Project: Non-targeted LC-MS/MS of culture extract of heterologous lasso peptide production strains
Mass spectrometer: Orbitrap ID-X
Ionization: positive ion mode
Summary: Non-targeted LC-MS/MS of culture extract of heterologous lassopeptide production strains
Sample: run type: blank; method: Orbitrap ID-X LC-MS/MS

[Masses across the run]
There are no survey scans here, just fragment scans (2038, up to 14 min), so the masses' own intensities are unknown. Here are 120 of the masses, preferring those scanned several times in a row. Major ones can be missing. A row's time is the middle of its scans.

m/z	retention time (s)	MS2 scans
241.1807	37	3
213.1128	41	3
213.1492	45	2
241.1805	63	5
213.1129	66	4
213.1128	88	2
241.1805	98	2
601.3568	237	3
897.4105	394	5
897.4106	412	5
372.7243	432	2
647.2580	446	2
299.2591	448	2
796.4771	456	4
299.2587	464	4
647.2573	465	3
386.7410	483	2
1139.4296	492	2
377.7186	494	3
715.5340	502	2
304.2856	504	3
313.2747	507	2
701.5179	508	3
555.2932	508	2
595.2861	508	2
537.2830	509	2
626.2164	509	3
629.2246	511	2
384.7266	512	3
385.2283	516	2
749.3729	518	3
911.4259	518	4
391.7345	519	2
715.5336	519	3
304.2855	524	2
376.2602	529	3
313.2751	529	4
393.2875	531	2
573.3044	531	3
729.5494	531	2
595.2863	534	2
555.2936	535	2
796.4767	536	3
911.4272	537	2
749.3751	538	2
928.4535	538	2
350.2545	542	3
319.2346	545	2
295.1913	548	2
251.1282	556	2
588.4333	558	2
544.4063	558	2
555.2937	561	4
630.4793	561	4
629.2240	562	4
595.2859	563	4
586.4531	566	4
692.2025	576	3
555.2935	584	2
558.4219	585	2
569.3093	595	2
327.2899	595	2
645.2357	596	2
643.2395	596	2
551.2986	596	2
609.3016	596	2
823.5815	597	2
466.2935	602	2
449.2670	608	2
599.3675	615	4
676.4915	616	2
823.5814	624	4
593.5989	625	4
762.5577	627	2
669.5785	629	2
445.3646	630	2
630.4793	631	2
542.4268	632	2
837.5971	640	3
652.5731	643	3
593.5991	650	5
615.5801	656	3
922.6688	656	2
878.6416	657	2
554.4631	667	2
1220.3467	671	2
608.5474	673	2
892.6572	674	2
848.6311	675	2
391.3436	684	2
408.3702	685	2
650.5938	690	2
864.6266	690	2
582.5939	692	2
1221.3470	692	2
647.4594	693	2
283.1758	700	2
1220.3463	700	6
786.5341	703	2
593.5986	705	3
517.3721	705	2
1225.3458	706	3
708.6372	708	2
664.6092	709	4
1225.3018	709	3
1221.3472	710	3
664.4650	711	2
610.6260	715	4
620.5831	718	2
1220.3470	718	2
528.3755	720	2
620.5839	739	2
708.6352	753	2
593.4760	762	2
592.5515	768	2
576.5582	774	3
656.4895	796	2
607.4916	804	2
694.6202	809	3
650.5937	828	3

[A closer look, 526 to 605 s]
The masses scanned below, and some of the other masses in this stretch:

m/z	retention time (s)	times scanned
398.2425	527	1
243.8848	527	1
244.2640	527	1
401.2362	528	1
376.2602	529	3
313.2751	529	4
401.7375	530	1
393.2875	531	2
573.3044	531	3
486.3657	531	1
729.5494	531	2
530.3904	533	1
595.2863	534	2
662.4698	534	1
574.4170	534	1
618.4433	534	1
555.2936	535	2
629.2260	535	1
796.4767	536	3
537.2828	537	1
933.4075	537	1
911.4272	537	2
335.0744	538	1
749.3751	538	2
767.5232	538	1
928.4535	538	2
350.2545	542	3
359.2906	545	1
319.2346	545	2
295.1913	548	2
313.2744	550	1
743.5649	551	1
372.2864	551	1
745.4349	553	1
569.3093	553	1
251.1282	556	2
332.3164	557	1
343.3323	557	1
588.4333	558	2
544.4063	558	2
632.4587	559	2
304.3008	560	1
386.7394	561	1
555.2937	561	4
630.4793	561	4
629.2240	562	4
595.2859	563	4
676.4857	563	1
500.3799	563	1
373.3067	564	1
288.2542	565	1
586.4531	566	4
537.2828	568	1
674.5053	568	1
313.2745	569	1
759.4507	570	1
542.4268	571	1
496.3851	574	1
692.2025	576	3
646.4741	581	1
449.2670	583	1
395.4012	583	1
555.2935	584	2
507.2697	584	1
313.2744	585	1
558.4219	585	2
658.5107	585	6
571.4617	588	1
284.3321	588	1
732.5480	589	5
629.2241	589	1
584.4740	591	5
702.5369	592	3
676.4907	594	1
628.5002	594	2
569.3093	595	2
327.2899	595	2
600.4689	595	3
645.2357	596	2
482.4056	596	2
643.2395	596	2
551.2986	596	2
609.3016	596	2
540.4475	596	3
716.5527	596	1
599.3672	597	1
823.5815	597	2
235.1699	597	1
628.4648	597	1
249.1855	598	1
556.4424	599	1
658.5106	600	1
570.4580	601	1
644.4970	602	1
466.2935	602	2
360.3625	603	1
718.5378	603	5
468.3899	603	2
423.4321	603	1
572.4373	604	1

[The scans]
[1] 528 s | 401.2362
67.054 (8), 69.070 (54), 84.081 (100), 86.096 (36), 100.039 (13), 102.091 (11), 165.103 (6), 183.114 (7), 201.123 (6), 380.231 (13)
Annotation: Fragments with one fitting formula: 165.103 C9H13N2O+, 100.039 C4H6NO2+, 86.096 C5H12N+, 84.081 C5H10N+, 69.070 C5H9+, 67.054 C5H7+. No confident formula. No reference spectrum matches.

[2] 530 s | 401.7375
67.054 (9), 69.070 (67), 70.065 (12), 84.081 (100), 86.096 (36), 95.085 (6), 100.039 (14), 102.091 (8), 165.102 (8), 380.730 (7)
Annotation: Fragments with one fitting formula: 165.102 C9H13N2O+, 102.091 C5H12NO+, 100.039 C4H6NO2+, 95.085 C7H11+, 86.096 C5H12N+, 84.081 C5H10N+, 70.065 C4H8N+, 69.070 C5H9+, 67.054 C5H7+. No confident formula. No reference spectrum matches.

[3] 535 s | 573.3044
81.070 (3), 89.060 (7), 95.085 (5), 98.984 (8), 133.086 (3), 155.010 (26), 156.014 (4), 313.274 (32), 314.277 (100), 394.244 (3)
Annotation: The ion is C25H50O12P+. Much of the strong signal is not assigned to this ion.

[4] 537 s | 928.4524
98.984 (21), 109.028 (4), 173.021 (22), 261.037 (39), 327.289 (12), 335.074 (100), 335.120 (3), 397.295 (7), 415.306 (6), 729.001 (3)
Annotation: Tentative composition C38H75NO22P+.
Assigned peaks:
- 415.306 C23H43O6+
- 397.295 C23H41O5+
- 335.074 C9H20O11P+
- 327.289 C20H39O3+
- 261.037 C6H14O9P+
- 173.021 C3H10O6P+
- 98.984 H4O4P+
Candidates for C38H71O22P [M+NH4]+, with the chance of each:
- LPIM2(17:0/0:0), CCCCCCCCCCCCCCCCC(=O)OCC(O)COP(=O)(O)OC1C(OC2OC(CO)C(O)C(O)C2O)C(O)C(O)C(O)C1OC1OC(CO)C(O)C(O)C1O, p=0.48
- none of these, p=0.52

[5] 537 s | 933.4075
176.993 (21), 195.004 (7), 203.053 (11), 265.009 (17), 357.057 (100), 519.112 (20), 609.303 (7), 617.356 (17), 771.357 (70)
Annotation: Tentative composition C38H71NaO22P+.
Assigned peaks:
- 617.356 C31H53O12+
- 519.112 C17H28O16P+
- 203.053 C6H12NaO6+
- 195.004 C3H9NaO6P+
- 176.993 C3H7NaO5P+

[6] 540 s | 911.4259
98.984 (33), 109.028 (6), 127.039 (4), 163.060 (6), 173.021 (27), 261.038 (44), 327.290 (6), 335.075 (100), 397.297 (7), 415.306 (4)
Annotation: Tentative composition C38H72O22P+.
Assigned peaks:
- 327.290 C20H39O3+
- 261.038 C6H14O9P+
- 173.021 C3H10O6P+
- 163.060 C6H11O5+
- 109.028 C6H5O2+
- 98.984 H4O4P+
Candidates for C38H71O22P [M+H]+, with the chance of each:
- LPIM2(17:0/0:0), CCCCCCCCCCCCCCCCC(=O)OCC(O)COP(=O)(O)OC1C(OC2OC(CO)C(O)C(O)C2O)C(O)C(O)C(O)C1OC1OC(CO)C(O)C(O)C1O, p=0.44
- none of these, p=0.56

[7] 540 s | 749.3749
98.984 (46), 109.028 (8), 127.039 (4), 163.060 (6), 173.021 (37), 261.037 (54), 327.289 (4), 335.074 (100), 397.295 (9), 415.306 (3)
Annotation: Likely LPIM1(17:0/0:0), CCCCCCCCCCCCCCCCC(=O)OCC(O)COP(=O)(O)OC1C(O)C(O)C(O)C(O)C1OC1OC(CO)C(O)C(O)C1O or a close isomer (C32H61O17P, [M+H]+).
Assigned peaks:
- 397.295 C23H41O5+
- 335.074 C9H20O11P+
- 261.037 C6H14O9P+
- 173.021 C3H10O6P+
- 163.060 C6H11O5+
- 109.028 C6H5O2+
- 98.984 H4O4P+

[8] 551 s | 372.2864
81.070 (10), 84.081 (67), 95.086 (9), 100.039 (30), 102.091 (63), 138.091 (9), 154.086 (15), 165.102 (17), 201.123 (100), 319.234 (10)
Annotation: Tentative composition C19H38N3O4+.
Assigned peaks:
- 201.123 C9H17N2O3+
- 165.102 C9H13N2O+
- 154.086 C8H12NO2+
- 138.091 C8H12NO+
- 102.091 C5H12NO+
- 100.039 C4H6NO2+
- 95.086 C7H11+
- 84.081 C5H10N+
- 81.070 C6H9+

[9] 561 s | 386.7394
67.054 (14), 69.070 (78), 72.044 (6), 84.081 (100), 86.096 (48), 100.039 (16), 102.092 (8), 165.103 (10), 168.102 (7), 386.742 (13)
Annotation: Fragments with one fitting formula: 102.092 C5H12NO+, 100.039 C4H6NO2+, 86.096 C5H12N+, 84.081 C5H10N+, 72.044 C3H6NO+, 69.070 C5H9+, 67.054 C5H7+. No confident formula. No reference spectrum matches.

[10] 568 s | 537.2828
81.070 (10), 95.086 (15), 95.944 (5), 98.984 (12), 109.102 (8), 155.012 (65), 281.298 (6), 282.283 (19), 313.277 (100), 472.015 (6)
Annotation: Tentative composition C25H46O10P+. This ion alone may not settle the call.

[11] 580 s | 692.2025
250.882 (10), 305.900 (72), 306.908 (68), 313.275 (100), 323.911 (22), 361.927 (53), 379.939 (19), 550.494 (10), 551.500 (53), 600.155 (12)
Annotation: No confident formula. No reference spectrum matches.

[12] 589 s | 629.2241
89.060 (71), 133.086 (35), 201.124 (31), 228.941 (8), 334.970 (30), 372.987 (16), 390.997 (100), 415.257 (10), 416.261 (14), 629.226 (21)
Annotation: Fragments with one fitting formula: 89.060 C4H9O2+. No confident formula. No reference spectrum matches.

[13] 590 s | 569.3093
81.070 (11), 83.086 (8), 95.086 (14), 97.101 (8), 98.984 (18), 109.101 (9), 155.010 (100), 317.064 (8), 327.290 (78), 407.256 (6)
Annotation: Probably LPI 17:0, C26H51O12P, as [M+H-H2O]+.
Assigned peaks:
- 407.256 C20H40O6P+
- 327.290 C20H39O3+
- 317.064 C9H18O10P+
- 155.010 C3H8O5P+
- 109.101 C8H13+
- 98.984 H4O4P+
- 97.101 C7H13+
- 95.086 C7H11+
- 83.086 C6H11+
- 81.070 C6H9+

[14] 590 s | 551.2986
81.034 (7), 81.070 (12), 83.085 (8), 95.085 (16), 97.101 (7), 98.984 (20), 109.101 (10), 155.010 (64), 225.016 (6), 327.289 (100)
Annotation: Elutes with scan 13, and the two masses fit one molecule, C26H51O12P, as [M+H-H2O]+ there and [M+H-2H2O]+ here. Tentatively the lipid LPI 17:0 (C26H51O12P, [M+H-2H2O]+).
Assigned peaks:
- 327.289 C20H39O3+
- 225.016 C6H10O7P+
- 155.010 C3H8O5P+
- 109.101 C8H13+
- 98.984 H4O4P+
- 97.101 C7H13+
- 95.085 C7H11+
- 83.085 C6H11+
- 81.070 C6H9+
- 81.034 C5H5O+

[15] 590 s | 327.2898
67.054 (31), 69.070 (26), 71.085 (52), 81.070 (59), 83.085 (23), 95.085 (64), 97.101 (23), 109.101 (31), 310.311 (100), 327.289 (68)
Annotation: The ion is C20H39O3+.
Assigned peaks:
- 327.289 C20H39O3+ (precursor)
- 109.101 C8H13+
- 97.101 C7H13+
- 95.085 C7H11+
- 83.085 C6H11+
- 81.070 C6H9+
- 71.085 C5H11+
- 69.070 C5H9+
- 67.054 C5H7+

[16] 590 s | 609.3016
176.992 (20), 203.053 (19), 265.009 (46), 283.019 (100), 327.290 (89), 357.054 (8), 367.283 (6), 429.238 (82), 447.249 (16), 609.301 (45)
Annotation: Ion C26H51NaO12P+, likely [M+Na]+ of C26H51O12P; structure open. Likely class: Glycerophospholipids.
Assigned peaks:
- 609.301 C26H51NaO12P+ (precursor)
- 447.249 C20H41NaO7P+
- 429.238 C20H39NaO6P+
- 357.054 C9H19NaO11P+
- 327.290 C20H39O3+
- 283.019 C6H13NaO9P+
- 265.009 C6H11NaO8P+
- 203.053 C6H12NaO6+
- 176.992 C3H7NaO5P+

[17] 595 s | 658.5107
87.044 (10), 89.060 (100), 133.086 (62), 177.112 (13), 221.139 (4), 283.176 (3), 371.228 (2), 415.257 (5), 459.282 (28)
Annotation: Ion C33H72NO11+, likely [M+NH4]+ of C33H68O11; structure open. Likely class: Organooxygen compounds.
Assigned peaks:
- 459.282 C20H43O11+
- 89.060 C4H9O2+
- 87.044 C4H7O2+
Candidates for C33H68O11 [M+NH4]+, with the chance of each:
- C13-Alcohol-10-ethoxylate, CCCCCCCCCCCCCOCCOCCOCCOCCOCCOCCOCCOCCOCCOCCO, p=0.23
- CCCCCCCCCCCC(C)OCCOCCOCCOCCOCCOCCOCCOCCOCCOCCO, p=0.20
- CC(C)CCCCCCCCCCOCCOCCOCCOCCOCCOCCOCCOCCOCCOCCO, p=0.05
- none of these, p=0.52

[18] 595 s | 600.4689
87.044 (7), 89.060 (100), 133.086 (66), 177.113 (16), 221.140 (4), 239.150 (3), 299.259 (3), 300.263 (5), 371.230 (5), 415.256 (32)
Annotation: Likely Polidocanol, CCCCCCCCCCCCOCCOCCOCCOCCOCCOCCOCCOCCOCCO or a close isomer (C30H62O10, [M+NH4]+). Likely class: Organooxygen compounds.
Assigned peaks:
- 89.060 C4H9O2+
- 87.044 C4H7O2+

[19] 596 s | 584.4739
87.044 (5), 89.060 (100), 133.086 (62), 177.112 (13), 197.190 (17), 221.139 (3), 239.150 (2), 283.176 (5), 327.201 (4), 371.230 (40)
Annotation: Tentatively CCCCCCCCCCCCCCOCCOCCOCCOCCOCCOCCOCCOCCO or a related isomer (C30H62O9, [M+NH4]+). Likely class: Organooxygen compounds.
Assigned peaks:
- 371.230 C16H35O9+
- 327.201 C14H31O8+
- 283.176 C12H27O7+
- 197.190 C13H25O+
- 89.060 C4H9O2+
- 87.044 C4H7O2+

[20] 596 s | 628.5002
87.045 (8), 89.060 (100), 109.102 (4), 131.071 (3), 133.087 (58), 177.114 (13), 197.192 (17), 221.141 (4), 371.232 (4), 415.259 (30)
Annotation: Tentative composition C32H70NO10+. This scan alone may not settle the call.

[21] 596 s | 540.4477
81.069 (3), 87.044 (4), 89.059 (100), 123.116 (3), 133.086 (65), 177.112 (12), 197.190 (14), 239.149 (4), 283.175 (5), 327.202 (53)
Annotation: Tentatively CCCCCCCCCCCCCCOCCOCCOCCOCCOCCOCCOCCO or a related isomer (C28H58O8, [M+NH4]+). Likely class: Organooxygen compounds.
Assigned peaks:
- 327.202 C14H31O8+
- 283.175 C12H27O7+
- 239.149 C10H23O6+
- 197.190 C13H25O+

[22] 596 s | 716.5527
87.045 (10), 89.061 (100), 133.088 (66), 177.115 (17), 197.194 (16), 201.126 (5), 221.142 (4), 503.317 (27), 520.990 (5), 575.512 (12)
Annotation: Tentative composition C36H78NO12+. This scan alone may not settle the call.

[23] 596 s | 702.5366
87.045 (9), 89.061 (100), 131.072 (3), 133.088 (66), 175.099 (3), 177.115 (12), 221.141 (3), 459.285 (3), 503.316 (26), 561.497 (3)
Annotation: Tentative composition C35H76NO12+.

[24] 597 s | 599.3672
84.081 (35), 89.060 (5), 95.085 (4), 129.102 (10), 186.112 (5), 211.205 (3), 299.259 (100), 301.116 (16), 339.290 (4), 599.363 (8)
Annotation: Tentative composition C32H52N2NaO7+. This ion alone may not settle the call.
Assigned peaks:
- 599.363 C32H52N2NaO7+ (precursor)
- 301.116 C14H18N2NaO4+
- 299.259 C18H35O3+
- 186.112 C9H16NO3+
- 129.102 C6H13N2O+
- 95.085 C7H11+
- 84.081 C5H10N+

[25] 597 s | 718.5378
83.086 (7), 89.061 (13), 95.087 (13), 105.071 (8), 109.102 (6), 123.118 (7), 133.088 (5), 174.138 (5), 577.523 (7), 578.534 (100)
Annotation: The ion is C39H77NO8P+.

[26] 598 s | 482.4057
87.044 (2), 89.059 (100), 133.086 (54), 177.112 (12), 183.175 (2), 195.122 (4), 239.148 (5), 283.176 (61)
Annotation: Ion C25H56NO7+, likely [M+NH4]+ of C25H52O7; structure open. Likely class: Organooxygen compounds.
Assigned peaks:
- 283.176 C12H27O7+
- 239.148 C10H23O6+
- 195.122 C8H19O5+
Candidates for C25H52O7 [M+NH4]+, with the chance of each:
- CCCCCCCCCCCCCOCCOCCOCCOCCOCCOCCO, p=0.27
- CCCCCCCCCCCC(C)OCCOCCOCCOCCOCCOCCO (in silico), p=0.08
- none of these, p=0.65

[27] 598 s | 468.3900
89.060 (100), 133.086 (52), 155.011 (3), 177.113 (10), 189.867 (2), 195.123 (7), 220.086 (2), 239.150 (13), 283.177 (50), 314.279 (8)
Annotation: Ion C24H54NO7+, likely [M+NH4]+ of C24H50O7; structure open. Likely class: Organooxygen compounds.
Assigned peaks:
- 283.177 C12H27O7+
- 239.150 C10H23O6+
- 195.123 C8H19O5+
Candidates for C24H50O7 [M+NH4]+, with the chance of each:
- Hexaethylene glycol monododecyl ether, CCCCCCCCCCCCOCCOCCOCCOCCOCCOCCO, p=0.38
- CCCCCCCCCCC(C)OCCOCCOCCOCCOCCOCCO (in silico), p=0.05
- none of these, p=0.57

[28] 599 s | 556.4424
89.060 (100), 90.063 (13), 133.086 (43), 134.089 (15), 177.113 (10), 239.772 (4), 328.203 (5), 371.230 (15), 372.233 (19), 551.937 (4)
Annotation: Likely Octaethylene glycol monododecyl ether, CCCCCCCCCCCCOCCOCCOCCOCCOCCOCCOCCOCCO or a close isomer (C28H58O9, [M+NH4]+). Likely class: Organooxygen compounds.
Assigned peaks:
- 89.060 C4H9O2+

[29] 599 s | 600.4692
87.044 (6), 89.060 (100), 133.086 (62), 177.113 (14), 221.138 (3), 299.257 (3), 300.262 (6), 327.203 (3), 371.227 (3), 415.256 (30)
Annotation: Likely Polidocanol, CCCCCCCCCCCCOCCOCCOCCOCCOCCOCCOCCOCCOCCO or a close isomer (C30H62O10, [M+NH4]+). Likely class: Organooxygen compounds.
Assigned peaks:
- 89.060 C4H9O2+
- 87.044 C4H7O2+

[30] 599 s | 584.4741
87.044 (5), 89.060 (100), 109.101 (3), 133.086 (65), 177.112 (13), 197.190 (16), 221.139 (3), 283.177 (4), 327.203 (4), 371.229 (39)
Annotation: Tentatively CCCCCCCCCCCCCCOCCOCCOCCOCCOCCOCCOCCOCCO or a related isomer (C30H62O9, [M+NH4]+). Likely class: Organooxygen compounds.
Assigned peaks:
- 371.229 C16H35O9+
- 283.177 C12H27O7+
- 197.190 C13H25O+
- 89.060 C4H9O2+
- 87.044 C4H7O2+

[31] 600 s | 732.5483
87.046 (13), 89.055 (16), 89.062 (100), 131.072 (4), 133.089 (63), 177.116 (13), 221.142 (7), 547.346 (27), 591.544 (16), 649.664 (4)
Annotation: Tentative composition C36H78NO13+. This scan alone may not settle the call. Much of the strong signal is not assigned to this ion.

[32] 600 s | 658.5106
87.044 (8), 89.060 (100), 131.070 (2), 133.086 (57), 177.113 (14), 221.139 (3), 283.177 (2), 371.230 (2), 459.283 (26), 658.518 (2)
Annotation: Ion C33H72NO11+, likely [M+NH4]+ of C33H68O11; structure open. Likely class: Organooxygen compounds.
Assigned peaks:
- 89.060 C4H9O2+
- 87.044 C4H7O2+
Candidates for C33H68O11 [M+NH4]+, with the chance of each:
- C13-Alcohol-10-ethoxylate, CCCCCCCCCCCCCOCCOCCOCCOCCOCCOCCOCCOCCOCCOCCO, p=0.23
- CCCCCCCCCCCC(C)OCCOCCOCCOCCOCCOCCOCCOCCOCCOCCO, p=0.20
- CC(C)CCCCCCCCCCOCCOCCOCCOCCOCCOCCOCCOCCOCCOCCO, p=0.05
- none of these, p=0.52

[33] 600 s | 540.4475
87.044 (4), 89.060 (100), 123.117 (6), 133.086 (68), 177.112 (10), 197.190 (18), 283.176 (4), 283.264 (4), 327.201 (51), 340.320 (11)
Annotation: Tentatively CCCCCCCCCCCCCCOCCOCCOCCOCCOCCOCCOCCO or a related isomer (C28H58O8, [M+NH4]+). Likely class: Organooxygen compounds.
Assigned peaks:
- 327.201 C14H31O8+
- 283.264 C18H35O2+
- 283.176 C12H27O7+
- 197.190 C13H25O+
- 123.117 C9H15+
- 87.044 C4H7O2+

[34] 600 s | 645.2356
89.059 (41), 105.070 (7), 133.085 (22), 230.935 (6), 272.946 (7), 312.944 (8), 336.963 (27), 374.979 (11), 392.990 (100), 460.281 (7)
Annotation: Fragments with one fitting formula: 105.070 C8H9+, 89.059 C4H9O2+. No confident formula. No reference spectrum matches.

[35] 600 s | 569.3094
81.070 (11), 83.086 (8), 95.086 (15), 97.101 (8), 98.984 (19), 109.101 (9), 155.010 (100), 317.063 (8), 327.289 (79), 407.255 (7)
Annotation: Probably LPI 17:0, C26H51O12P, as [M+H-H2O]+.
Assigned peaks:
- 407.255 C20H40O6P+
- 327.289 C20H39O3+
- 317.063 C9H18O10P+
- 155.010 C3H8O5P+
- 109.101 C8H13+
- 98.984 H4O4P+
- 97.101 C7H13+
- 95.086 C7H11+
- 83.086 C6H11+
- 81.070 C6H9+

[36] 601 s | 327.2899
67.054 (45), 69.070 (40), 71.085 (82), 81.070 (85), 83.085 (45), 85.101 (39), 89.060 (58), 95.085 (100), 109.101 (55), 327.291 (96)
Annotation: Tentatively the lipid MG 17:0 (C20H40O4, [M+H-H2O]+).
Assigned peaks:
- 327.291 C20H39O3+ (precursor)
- 109.101 C8H13+
- 95.085 C7H11+
- 85.101 C6H13+
- 83.085 C6H11+
- 81.070 C6H9+
- 71.085 C5H11+
- 69.070 C5H9+
- 67.054 C5H7+

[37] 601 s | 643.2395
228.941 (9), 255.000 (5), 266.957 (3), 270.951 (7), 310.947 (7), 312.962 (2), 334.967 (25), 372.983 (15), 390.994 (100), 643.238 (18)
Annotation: Candidate ion formulas, none certain: C28H44NaO13S+ 0.08. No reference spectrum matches.

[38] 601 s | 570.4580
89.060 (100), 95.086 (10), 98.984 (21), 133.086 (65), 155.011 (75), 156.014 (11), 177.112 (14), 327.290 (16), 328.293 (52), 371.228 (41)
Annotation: Ion C29H64NO9+, likely [M+NH4]+ of C29H60O9; structure open. This scan alone may not settle the call.
Assigned peaks:
- 371.228 C16H35O9+
- 95.086 C7H11+
- 89.060 C4H9O2+
Candidates for C29H60O9 [M+NH4]+, with the chance of each:
- CCCCCCCCCCCC(C)OCCOCCOCCOCCOCCOCCOCCOCCO, p=0.21
- CCCCCCCCCCCCCOCCOCCOCCOCCOCCOCCOCCOCCO, p=0.11
- CCCCCCCCCCC(CC)OCCOCCOCCOCCOCCOCCOCCOCCO (in silico), p=0.03
- CCCCCCC(CCCCCC)OCCOCCOCCOCCOCCOCCOCCOCCO (in silico), p=0.03
- none of these, p=0.62

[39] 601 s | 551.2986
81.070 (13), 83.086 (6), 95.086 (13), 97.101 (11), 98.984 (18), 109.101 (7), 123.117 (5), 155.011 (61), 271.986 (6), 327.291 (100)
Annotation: Elutes with scan 13, and together they fit one molecule, C26H51O12P, as [M+H-H2O]+ there and [M+H-2H2O]+ here. Tentatively the lipid LPI 17:0 (C26H51O12P, [M+H-2H2O]+).
Assigned peaks:
- 327.291 C20H39O3+
- 155.011 C3H8O5P+
- 123.117 C9H15+
- 109.101 C8H13+
- 98.984 H4O4P+
- 97.101 C7H13+
- 95.086 C7H11+
- 83.086 C6H11+
- 81.070 C6H9+

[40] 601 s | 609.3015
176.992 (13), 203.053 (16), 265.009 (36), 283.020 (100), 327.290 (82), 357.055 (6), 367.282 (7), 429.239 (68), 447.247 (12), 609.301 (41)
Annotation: Ion C26H51NaO12P+, likely [M+Na]+ of C26H51O12P; structure open. Likely class: Glycerophospholipids.
Assigned peaks:
- 609.301 C26H51NaO12P+ (precursor)
- 447.247 C20H41NaO7P+
- 429.239 C20H39NaO6P+
- 357.055 C9H19NaO11P+
- 327.290 C20H39O3+
- 265.009 C6H11NaO8P+
- 203.053 C6H12NaO6+
- 176.992 C3H7NaO5P+

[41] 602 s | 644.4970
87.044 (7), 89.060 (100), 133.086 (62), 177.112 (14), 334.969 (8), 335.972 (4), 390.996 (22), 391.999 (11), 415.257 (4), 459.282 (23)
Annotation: Ion C32H70NO11+, likely [M+NH4]+ of C32H66O11; structure open. Likely class: Organooxygen compounds.
Assigned peaks:
- 459.282 C20H43O11+
- 89.060 C4H9O2+
- 87.044 C4H7O2+
Candidates for C32H66O11 [M+NH4]+, with the chance of each:
- CCCCCCCCCCCCOCCOCCOCCOCCOCCOCCOCCOCCOCCOCCO, p=0.37
- CC(C)CC(C)CC(CC(C)C)OCCOCCOCCOCCOCCOCCOCCOCCOCCOCCO, p=0.06
- CCCCCCCCCCC(C)OCCOCCOCCOCCOCCOCCOCCOCCOCCOCCO (in silico), p=0.04
- none of these, p=0.53

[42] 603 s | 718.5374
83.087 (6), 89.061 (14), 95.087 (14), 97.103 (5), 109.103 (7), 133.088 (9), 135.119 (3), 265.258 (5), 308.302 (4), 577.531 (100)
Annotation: Tentative composition C39H77NO8P+. Likely class: Glycerophospholipids. This scan alone may not settle the call.
Assigned peaks:
- 577.531 C34H74O4P+

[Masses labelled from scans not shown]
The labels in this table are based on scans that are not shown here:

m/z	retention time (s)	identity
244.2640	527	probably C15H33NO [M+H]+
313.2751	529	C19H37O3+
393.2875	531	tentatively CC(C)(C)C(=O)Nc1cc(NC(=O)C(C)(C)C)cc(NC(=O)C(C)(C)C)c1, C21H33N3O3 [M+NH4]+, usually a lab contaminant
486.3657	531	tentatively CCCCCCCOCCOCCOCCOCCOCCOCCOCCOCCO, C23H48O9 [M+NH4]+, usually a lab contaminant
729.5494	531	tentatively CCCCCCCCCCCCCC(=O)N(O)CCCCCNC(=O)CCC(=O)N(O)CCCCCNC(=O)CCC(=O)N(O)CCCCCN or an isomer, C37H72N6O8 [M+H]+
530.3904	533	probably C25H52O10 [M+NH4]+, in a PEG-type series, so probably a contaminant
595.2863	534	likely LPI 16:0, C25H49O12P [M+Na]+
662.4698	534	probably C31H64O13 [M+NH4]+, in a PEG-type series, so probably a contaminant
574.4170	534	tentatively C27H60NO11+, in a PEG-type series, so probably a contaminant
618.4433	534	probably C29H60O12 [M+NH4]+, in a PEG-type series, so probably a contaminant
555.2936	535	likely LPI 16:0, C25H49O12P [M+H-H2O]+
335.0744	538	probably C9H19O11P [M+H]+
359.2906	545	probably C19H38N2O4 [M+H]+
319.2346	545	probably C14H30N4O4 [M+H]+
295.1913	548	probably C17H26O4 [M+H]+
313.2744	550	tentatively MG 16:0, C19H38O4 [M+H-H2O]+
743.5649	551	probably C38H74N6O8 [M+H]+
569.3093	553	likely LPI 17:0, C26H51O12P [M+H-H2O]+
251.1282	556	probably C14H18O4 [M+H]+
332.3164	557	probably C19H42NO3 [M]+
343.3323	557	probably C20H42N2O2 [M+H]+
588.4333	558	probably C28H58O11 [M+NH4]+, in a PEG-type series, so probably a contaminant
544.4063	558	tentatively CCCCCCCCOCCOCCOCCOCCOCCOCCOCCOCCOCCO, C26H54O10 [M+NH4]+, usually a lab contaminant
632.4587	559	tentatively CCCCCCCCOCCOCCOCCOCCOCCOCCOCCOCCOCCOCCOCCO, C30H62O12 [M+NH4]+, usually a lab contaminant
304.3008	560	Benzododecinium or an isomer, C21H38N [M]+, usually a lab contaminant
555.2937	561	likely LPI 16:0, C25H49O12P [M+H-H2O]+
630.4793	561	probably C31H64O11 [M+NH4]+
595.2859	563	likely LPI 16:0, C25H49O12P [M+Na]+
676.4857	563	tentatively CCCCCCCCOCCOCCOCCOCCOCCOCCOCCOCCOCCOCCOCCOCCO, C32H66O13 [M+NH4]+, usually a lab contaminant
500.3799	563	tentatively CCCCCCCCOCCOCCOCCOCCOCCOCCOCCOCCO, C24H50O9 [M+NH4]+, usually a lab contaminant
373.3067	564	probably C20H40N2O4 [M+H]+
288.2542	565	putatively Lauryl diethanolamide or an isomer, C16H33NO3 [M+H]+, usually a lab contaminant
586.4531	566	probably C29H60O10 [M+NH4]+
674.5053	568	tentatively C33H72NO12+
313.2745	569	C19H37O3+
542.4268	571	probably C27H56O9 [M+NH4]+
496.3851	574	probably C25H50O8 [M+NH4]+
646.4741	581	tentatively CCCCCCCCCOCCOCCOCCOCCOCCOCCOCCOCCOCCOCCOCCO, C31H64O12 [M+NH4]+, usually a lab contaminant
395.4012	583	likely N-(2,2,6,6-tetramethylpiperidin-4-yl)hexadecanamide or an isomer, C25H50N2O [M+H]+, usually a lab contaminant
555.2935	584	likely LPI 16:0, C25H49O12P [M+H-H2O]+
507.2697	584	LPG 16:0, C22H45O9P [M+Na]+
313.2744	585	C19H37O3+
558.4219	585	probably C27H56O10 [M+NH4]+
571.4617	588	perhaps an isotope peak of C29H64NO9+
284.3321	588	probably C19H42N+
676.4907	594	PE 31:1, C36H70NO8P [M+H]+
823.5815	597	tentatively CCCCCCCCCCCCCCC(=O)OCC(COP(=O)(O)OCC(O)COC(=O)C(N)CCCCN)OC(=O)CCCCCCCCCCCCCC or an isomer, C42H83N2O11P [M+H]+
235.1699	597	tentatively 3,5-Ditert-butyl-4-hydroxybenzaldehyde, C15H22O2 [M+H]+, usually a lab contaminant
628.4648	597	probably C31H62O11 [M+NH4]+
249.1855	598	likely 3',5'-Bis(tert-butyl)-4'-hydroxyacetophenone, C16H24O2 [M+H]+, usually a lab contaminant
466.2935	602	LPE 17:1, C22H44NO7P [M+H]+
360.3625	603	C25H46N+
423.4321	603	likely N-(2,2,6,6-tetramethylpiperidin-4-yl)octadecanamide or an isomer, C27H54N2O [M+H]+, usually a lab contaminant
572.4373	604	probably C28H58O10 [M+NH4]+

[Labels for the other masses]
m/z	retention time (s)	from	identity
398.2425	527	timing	probably [M+Na]+ of the molecule that gives 393.2875 (C21H33N3O3), usually a lab contaminant
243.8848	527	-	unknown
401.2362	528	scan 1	unknown
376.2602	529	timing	probably [M+H]+ of the molecule that gives 393.2875 (C21H33N3O3), usually a lab contaminant
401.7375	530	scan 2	unknown
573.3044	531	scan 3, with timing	probably [M+H]+ of the molecule that gives 595.2863 (likely LPI 16:0)
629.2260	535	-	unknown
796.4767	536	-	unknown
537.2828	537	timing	probably [M+H-2H2O]+ of the molecule that gives 555.2936 (likely LPI 16:0)
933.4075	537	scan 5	tentatively C38H71NaO22P+
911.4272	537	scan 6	tentatively C38H72O22P+
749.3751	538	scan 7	likely LPIM1(17:0/0:0) or an isomer, C32H61O17P [M+H]+
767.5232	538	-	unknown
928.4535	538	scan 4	tentatively C38H75NO22P+
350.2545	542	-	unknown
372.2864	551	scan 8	tentatively C19H38N3O4+
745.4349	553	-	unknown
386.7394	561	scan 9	unknown
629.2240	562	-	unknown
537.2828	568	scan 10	tentatively C25H46O10P+
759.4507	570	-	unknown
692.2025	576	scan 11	unknown
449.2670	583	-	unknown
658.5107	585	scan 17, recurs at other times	probably C33H68O11 [M+NH4]+ (perhaps background, or a peak's tail)
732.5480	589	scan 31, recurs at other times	tentatively C36H78NO13+ (the spectrum may be mixed) (perhaps background, or a peak's tail)
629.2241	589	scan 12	unknown
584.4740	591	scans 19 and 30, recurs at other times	tentatively CCCCCCCCCCCCCCOCCOCCOCCOCCOCCOCCOCCOCCO or an isomer, C30H62O9 [M+NH4]+, usually a lab contaminant (perhaps background, or a peak's tail)
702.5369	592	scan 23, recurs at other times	tentatively C35H76NO12+ (perhaps background, or a peak's tail)
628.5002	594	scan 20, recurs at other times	tentatively C32H70NO10+ (perhaps background, or a peak's tail)
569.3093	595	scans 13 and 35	likely LPI 17:0, C26H51O12P [M+H-H2O]+
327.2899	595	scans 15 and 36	tentatively MG 17:0, C20H40O4 [M+H-H2O]+
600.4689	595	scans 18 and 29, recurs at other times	likely Polidocanol or an isomer, C30H62O10 [M+NH4]+, usually a lab contaminant (perhaps background, or a peak's tail)
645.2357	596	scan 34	unknown
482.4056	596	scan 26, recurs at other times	probably C25H52O7 [M+NH4]+ (perhaps background, or a peak's tail)
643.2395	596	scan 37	unknown
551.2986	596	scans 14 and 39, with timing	probably [M+H-2H2O]+ of the molecule that gives 569.3093 (likely LPI 17:0)
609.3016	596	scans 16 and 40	probably C26H51O12P [M+Na]+
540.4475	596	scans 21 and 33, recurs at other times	tentatively CCCCCCCCCCCCCCOCCOCCOCCOCCOCCOCCOCCO or an isomer, C28H58O8 [M+NH4]+, usually a lab contaminant (perhaps background, or a peak's tail)
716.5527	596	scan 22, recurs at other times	tentatively C36H78NO12+ (perhaps background, or a peak's tail)
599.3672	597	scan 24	tentatively C32H52N2NaO7+
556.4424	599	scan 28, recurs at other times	likely Octaethylene glycol monododecyl ether or an isomer, C28H58O9 [M+NH4]+, usually a lab contaminant (perhaps background, or a peak's tail)
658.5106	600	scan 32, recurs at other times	probably C33H68O11 [M+NH4]+ (perhaps background, or a peak's tail)
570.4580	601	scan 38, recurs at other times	probably C29H60O9 [M+NH4]+ (perhaps background, or a peak's tail)
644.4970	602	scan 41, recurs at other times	probably C32H66O11 [M+NH4]+ (perhaps background, or a peak's tail)
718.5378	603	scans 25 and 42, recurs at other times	probably C39H77NO8P+ (perhaps background, or a peak's tail)
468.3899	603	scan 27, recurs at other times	probably C24H50O7 [M+NH4]+ (perhaps background, or a peak's tail)

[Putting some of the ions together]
- At 531 s, 3 masses probably come from one molecule, tentatively CC(C)(C)C(=O)Nc1cc(NC(=O)C(C)(C)C)cc(NC(=O)C(C)(C)C)c1 (C21H33N3O3), usually a lab contaminant: 393.2875 [M+NH4]+, 376.2602 [M+H]+ and 398.2425 [M+Na]+.
- At 534 s, 2 masses probably come from one molecule, likely LPI 16:0 (C25H49O12P): 595.2863 [M+Na]+ and 573.3044 [M+H]+.
- At 535 s, 2 masses probably come from one molecule, likely LPI 16:0 (C25H49O12P): 555.2936 [M+H-H2O]+ and 537.2828 [M+H-2H2O]+.
- At 595 s, 2 masses probably come from one molecule, likely LPI 17:0 (C26H51O12P): 569.3093 [M+H-H2O]+ and 551.2986 [M+H-2H2O]+.